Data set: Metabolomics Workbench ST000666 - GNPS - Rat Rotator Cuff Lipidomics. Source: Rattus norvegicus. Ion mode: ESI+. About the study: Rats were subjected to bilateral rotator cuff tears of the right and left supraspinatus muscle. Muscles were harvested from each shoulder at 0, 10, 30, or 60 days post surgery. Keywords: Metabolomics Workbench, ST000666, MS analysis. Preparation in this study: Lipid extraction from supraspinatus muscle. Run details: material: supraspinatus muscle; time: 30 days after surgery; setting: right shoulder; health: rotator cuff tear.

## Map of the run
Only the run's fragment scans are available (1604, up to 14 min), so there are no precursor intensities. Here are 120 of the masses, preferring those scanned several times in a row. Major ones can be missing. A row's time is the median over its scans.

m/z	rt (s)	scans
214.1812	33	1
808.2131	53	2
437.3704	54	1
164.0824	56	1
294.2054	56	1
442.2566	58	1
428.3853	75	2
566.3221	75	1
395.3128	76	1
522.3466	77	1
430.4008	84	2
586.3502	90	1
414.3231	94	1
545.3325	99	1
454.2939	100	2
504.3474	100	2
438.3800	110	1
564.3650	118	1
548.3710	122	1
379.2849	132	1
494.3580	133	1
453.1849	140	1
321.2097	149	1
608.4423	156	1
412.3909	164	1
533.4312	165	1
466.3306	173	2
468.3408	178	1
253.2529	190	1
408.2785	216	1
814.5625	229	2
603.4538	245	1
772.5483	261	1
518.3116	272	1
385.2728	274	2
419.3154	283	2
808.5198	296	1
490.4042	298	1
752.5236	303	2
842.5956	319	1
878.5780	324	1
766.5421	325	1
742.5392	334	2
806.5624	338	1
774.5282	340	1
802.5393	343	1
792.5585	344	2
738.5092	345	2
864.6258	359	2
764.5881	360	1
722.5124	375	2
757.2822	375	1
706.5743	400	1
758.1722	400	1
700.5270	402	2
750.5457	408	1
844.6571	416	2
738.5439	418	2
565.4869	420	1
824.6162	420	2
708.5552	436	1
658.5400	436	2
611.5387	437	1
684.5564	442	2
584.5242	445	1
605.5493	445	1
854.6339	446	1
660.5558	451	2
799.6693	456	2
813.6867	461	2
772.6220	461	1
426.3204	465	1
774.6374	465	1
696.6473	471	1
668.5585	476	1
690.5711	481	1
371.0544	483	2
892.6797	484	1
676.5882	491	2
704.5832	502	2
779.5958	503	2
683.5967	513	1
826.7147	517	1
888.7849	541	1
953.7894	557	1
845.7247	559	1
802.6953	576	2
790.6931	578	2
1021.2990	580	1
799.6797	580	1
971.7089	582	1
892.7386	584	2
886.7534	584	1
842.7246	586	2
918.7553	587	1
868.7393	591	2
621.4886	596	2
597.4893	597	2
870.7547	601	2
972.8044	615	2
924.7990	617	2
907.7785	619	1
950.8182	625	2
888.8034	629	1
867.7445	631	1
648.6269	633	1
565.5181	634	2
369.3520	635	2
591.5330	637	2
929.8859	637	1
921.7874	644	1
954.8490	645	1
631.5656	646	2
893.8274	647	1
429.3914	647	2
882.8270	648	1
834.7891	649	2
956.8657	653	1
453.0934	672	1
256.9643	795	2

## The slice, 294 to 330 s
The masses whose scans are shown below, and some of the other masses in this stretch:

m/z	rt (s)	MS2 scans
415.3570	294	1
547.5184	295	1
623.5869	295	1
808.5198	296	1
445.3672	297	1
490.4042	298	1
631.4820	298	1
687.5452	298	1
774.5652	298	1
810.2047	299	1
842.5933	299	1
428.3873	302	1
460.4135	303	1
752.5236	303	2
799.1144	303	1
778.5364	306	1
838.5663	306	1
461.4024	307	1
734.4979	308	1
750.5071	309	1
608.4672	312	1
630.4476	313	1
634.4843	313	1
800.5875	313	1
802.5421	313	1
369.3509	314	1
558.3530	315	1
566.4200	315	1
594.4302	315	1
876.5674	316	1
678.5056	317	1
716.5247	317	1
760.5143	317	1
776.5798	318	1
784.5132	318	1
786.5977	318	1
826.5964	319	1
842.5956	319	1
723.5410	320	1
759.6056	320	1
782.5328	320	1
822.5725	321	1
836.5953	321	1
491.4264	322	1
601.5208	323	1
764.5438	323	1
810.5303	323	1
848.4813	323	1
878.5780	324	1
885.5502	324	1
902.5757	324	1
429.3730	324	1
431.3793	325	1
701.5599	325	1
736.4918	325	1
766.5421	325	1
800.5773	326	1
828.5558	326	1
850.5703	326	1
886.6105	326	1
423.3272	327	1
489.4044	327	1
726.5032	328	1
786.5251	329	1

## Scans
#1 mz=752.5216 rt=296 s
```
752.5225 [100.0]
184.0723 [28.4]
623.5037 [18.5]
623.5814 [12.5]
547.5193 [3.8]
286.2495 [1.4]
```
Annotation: Fragments are those of a phosphatidylcholine. Mass fits PC 34:5, C42H74NO8P, as [M+H]+. Only the total of carbons and double bonds is known.
Fragment ions: 184.0723 C5H15NO4P+; 752.5225 precursor

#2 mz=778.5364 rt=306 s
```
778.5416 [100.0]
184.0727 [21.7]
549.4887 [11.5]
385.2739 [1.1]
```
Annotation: [M+H]+ of PC 36:6, C44H76NO8P (rule-based lipid annotation). Sum composition; the individual chains are not resolved.
Fragment ions: 184.0727 C5H15NO4P+; 385.2739 C25H37O3+; 549.4887 C35H65O4+; 778.5416 precursor

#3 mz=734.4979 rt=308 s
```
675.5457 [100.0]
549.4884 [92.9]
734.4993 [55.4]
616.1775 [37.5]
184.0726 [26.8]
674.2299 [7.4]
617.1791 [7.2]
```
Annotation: Lipid: PS 32:1 (C38H72NO10P, [M+H]+).
Fragment ions: 549.4884 C35H65O4+; 734.4993 precursor

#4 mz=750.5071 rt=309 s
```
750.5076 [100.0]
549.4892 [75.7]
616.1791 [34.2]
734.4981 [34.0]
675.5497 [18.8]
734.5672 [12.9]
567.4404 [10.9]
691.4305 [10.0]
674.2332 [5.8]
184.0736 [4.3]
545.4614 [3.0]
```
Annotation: Tentative composition C40H74NNaO8P+. This ion alone may not settle the call.

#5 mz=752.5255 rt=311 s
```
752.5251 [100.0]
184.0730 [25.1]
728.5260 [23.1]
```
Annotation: C42H75NO8P+; most likely C42H74NO8P as [M+H]+. No structure assigned. Confidence 0.75. Likely class: Glycerophospholipids.
Fragment ions: 184.0730 C5H15NO4P+; 752.5251 precursor

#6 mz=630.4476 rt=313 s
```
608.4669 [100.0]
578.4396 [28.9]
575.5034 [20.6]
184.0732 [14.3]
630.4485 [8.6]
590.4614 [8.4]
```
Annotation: The ion is C32H66NNaO7P+. This ion alone may not settle the call. Much of the strong signal is not assigned to this ion.

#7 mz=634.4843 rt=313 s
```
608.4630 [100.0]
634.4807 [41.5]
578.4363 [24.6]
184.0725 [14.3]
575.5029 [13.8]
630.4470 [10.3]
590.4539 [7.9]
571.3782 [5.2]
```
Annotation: Tentatively the lipid LPC 26:1 (C34H68NO7P, [M+H]+). This scan alone may not settle the call. Confidence 0.52.
Fragment ions: 184.0725 C5H15NO4P+; 590.4539 C32H65NO6P+; 608.4630 C32H67NO7P+; 634.4807 precursor

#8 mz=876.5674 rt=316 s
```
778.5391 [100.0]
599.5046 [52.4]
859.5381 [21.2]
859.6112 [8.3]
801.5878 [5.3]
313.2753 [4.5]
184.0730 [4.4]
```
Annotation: The ion is C45H83NO13P+. Confidence 0.92. Likely class: Glycerophospholipids.
Fragment ions: 184.0730 C5H15NO4P+; 313.2753 C19H37O3+; 599.5046 C39H67O4+; 778.5391 C44H77NO8P+

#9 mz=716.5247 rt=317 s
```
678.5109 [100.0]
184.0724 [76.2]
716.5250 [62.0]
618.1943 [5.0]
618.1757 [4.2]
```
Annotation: Tentative composition C39H75NO8P+. This scan alone may not settle the call.

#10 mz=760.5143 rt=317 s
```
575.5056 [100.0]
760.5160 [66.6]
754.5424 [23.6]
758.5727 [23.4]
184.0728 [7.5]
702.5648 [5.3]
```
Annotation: Lipid: PS 34:2 (C40H74NO10P, [M+H]+).
Fragment ions: 575.5056 C37H67O4+; 760.5160 precursor

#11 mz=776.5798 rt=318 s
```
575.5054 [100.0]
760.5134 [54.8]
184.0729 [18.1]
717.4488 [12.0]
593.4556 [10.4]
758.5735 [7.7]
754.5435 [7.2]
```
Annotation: Tentative composition C42H83NO9P+. This ion alone may not settle the call. Confidence 0.58.
Fragment ions: 184.0729 C5H15NO4P+; 575.5054 C37H67O4+; 593.4556 C32H66O7P+; 758.5735 C42H81NO8P+

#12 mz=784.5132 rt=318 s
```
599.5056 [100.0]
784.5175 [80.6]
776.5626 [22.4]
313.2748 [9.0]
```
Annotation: phosphatidylserine; PS 36:4; C42H74NO10P; [M+H]+.
Fragment ions: 313.2748 C19H37O3+; 599.5056 C39H67O4+; 784.5175 precursor

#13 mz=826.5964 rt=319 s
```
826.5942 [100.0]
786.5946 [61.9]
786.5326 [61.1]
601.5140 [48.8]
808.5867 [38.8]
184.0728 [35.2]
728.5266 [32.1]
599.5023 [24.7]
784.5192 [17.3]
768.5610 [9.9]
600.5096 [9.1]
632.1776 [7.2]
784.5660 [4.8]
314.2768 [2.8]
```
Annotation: Tentative composition C46H85NO9P+. Confidence 0.74.
Fragment ions: 184.0728 C5H15NO4P+; 599.5023 C39H67O4+; 600.5096 C35H71NO4P+; 728.5266 C40H75NO8P+; 808.5867 C46H83NO8P+; 826.5942 precursor

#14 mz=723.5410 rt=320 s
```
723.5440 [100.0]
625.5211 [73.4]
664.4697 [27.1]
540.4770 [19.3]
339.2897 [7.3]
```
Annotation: C39H77N2NaO6P+; most likely C39H77N2O6P as [M+Na]+. No structure assigned. Confidence 0.96. Likely class: Sphingolipids.
Fragment ions: 664.4697 C36H68NNaO6P+; 723.5440 precursor

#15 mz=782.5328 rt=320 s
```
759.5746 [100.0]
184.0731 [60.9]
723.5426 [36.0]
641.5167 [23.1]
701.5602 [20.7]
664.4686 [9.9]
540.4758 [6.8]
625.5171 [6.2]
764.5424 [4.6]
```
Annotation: Tentative composition C43H77NO9P+.

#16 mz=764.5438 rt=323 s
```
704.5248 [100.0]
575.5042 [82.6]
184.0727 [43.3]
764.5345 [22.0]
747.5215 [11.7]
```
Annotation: The ion is C40H79NO10P+. Confidence 0.97.
Fragment ions: 184.0727 C5H15NO4P+; 575.5042 C37H67O4+; 704.5248 C38H75NO8P+; 764.5345 precursor

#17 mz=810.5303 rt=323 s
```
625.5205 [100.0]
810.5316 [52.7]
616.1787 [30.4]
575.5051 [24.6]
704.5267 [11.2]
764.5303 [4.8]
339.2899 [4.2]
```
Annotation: Lipid: PS 38:5 (C44H76NO10P, [M+H]+).
Fragment ions: 339.2899 C21H39O3+; 575.5051 C37H67O4+; 625.5205 C41H69O4+; 810.5316 precursor

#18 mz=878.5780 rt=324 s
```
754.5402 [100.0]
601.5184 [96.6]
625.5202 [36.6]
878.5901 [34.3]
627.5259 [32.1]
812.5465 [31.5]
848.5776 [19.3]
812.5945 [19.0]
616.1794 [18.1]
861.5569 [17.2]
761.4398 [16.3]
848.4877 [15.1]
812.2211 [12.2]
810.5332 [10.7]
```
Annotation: Tentative composition C45H85NO13P+. Confidence 0.74.
Fragment ions: 601.5184 C39H69O4+; 754.5402 C42H77NO8P+; 812.5465 C44H79NO10P+

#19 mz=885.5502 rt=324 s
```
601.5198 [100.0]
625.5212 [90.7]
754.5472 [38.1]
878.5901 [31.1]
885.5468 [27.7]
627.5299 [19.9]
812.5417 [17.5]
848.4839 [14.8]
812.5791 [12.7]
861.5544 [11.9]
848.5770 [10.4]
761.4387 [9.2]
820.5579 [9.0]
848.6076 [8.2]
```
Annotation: Likely the lipid PI 38:5 (C47H81O13P, [M+H]+). Confidence 0.74.
Fragment ions: 601.5198 C39H69O4+; 625.5212 C41H69O4+; 885.5468 precursor

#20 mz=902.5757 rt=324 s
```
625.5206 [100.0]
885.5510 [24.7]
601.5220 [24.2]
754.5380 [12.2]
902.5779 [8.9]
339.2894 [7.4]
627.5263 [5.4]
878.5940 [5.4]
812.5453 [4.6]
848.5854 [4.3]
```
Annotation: Elutes with scan 19, and the two masses fit one molecule, C47H81O13P, as [M+H]+ there and [M+NH4]+ here. Fragments are those of a phosphatidylinositol. Mass fits PI 38:5, C47H81O13P, as [M+NH4]+. Sum composition; the individual chains are not resolved.
Fragment ions: 339.2894 C21H39O3+; 601.5220 C39H69O4+; 625.5206 C41H69O4+; 754.5380 C42H77NO8P+; 812.5453 C44H79NO10P+; 885.5510 C47H82O13P+; 902.5779 precursor

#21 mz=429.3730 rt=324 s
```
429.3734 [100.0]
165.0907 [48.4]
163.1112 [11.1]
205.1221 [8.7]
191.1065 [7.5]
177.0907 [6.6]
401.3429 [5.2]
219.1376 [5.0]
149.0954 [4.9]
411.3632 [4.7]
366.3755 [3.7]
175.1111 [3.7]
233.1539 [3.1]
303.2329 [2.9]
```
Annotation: The ion is C29H49O2+. Confidence 0.99.
Fragment ions: 149.0954 C10H13O+; 163.1112 C11H15O+; 165.0907 C10H13O2+; 175.1111 C12H15O+; 177.0907 C11H13O2+; 191.1065 C12H15O2+; 205.1221 C13H17O2+; 219.1376 C14H19O2+; 233.1539 C15H21O2+; 303.2329 C20H31O2+; 401.3429 C27H45O2+; 411.3632 C29H47O+; 429.3734 precursor

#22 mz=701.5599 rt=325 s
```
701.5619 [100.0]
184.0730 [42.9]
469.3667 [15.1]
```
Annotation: SM 34:2;O2, C39H77N2O6P, [M+H]+; sphingomyelin by its class-specific fragments.
Fragment ions: 184.0730 C5H15NO4P+; 469.3667 C24H54O6P+; 701.5619 precursor

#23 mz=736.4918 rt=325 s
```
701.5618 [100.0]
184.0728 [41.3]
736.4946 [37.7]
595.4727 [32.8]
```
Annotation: Tentative composition C41H71NO8P+.

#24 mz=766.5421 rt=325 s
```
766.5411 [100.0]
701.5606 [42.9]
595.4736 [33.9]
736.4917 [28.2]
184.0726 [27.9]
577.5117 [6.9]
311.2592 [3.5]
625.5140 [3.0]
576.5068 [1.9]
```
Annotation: Tentative composition C43H77NO8P+. This scan alone may not settle the call. Confidence 0.71.
Fragment ions: 184.0726 C5H15NO4P+; 311.2592 C19H35O3+; 595.4736 C39H63O4+; 736.4917 C41H71NO8P+; 766.5411 precursor

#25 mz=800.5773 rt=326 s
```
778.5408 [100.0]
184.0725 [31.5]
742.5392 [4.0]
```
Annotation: Tentative composition C44H83NO9P+. This scan alone may not settle the call. Much of the strong signal is not assigned to this ion.

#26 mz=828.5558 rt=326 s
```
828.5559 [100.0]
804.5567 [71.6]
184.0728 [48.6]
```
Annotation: phosphatidylcholine; PC 40:9; C48H78NO8P; [M+H]+.
Fragment ions: 184.0728 C5H15NO4P+; 828.5559 precursor

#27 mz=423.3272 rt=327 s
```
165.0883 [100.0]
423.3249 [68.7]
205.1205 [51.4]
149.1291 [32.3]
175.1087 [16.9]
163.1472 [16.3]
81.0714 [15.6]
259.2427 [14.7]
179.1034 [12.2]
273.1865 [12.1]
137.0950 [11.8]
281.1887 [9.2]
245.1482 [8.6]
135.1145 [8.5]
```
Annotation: By mass alone: 163.1472 C12H19+. No confident formula. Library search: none.

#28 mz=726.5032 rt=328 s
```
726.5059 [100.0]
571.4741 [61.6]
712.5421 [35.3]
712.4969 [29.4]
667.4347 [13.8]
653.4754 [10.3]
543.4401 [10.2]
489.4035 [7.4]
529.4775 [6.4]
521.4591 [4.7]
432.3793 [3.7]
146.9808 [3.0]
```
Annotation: C38H74NNaO8P+; most likely C38H74NO8P as [M+Na]+. No structure assigned. This scan alone may not settle the call. Confidence 0.70.
Fragment ions: 146.9808 C2H5NaO4P+; 432.3793 C26H51NNaO2+; 571.4741 C37H63O4+; 667.4347 C35H65NaO8P+; 726.5059 precursor

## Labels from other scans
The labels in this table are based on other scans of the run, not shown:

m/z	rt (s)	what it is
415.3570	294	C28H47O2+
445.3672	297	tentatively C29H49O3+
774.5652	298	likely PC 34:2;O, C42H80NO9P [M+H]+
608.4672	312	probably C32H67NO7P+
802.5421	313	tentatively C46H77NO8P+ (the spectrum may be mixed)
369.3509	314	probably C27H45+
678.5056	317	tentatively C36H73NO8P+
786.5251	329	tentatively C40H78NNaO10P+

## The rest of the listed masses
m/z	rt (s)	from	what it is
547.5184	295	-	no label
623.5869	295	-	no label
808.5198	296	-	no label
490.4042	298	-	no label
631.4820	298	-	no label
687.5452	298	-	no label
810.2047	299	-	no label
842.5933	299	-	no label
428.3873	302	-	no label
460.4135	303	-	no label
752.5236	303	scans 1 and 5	PC 34:5, C42H74NO8P [M+H]+
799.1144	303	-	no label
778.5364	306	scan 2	PC 36:6, C44H76NO8P [M+H]+
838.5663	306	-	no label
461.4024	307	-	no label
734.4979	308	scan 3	PS 32:1, C38H72NO10P [M+H]+
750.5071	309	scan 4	tentatively C40H74NNaO8P+
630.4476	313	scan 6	probably C32H66NNaO7P+ (the spectrum may be mixed)
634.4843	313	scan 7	tentatively LPC 26:1, C34H68NO7P [M+H]+
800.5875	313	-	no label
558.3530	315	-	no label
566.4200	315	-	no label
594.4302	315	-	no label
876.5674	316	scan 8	C45H83NO13P+
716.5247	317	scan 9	tentatively C39H75NO8P+
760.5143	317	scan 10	PS 34:2, C40H74NO10P [M+H]+
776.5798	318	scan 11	tentatively C42H83NO9P+
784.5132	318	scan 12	PS 36:4, C42H74NO10P [M+H]+
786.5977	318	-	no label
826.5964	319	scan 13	tentatively C46H85NO9P+
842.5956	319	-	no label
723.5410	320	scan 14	probably C39H77N2O6P [M+Na]+
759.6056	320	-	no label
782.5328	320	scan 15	tentatively C43H77NO9P+
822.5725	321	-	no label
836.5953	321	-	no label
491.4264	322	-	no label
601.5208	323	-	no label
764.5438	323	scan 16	C40H79NO10P+
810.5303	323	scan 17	PS 38:5, C44H76NO10P [M+H]+
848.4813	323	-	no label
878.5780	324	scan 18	tentatively C45H85NO13P+
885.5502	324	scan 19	likely PI 38:5, C47H81O13P [M+H]+
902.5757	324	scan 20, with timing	probably [M+NH4]+ of the molecule that gives 885.5502 (likely PI 38:5)
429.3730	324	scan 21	C29H49O2+
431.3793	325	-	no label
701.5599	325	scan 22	SM 34:2;O2, C39H77N2O6P [M+H]+
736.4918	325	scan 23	tentatively C41H71NO8P+
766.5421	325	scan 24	tentatively C43H77NO8P+
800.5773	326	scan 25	tentatively C44H83NO9P+ (the spectrum may be mixed)
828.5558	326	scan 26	PC 40:9, C48H78NO8P [M+H]+
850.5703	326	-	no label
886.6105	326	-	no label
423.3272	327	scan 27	no label
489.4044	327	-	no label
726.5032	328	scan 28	probably C38H74NO8P [M+Na]+

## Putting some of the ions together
- At 324 s, 2 masses probably come from one molecule, likely PI 38:5 (C47H81O13P): 885.5502 [M+H]+ and 902.5757 [M+NH4]+.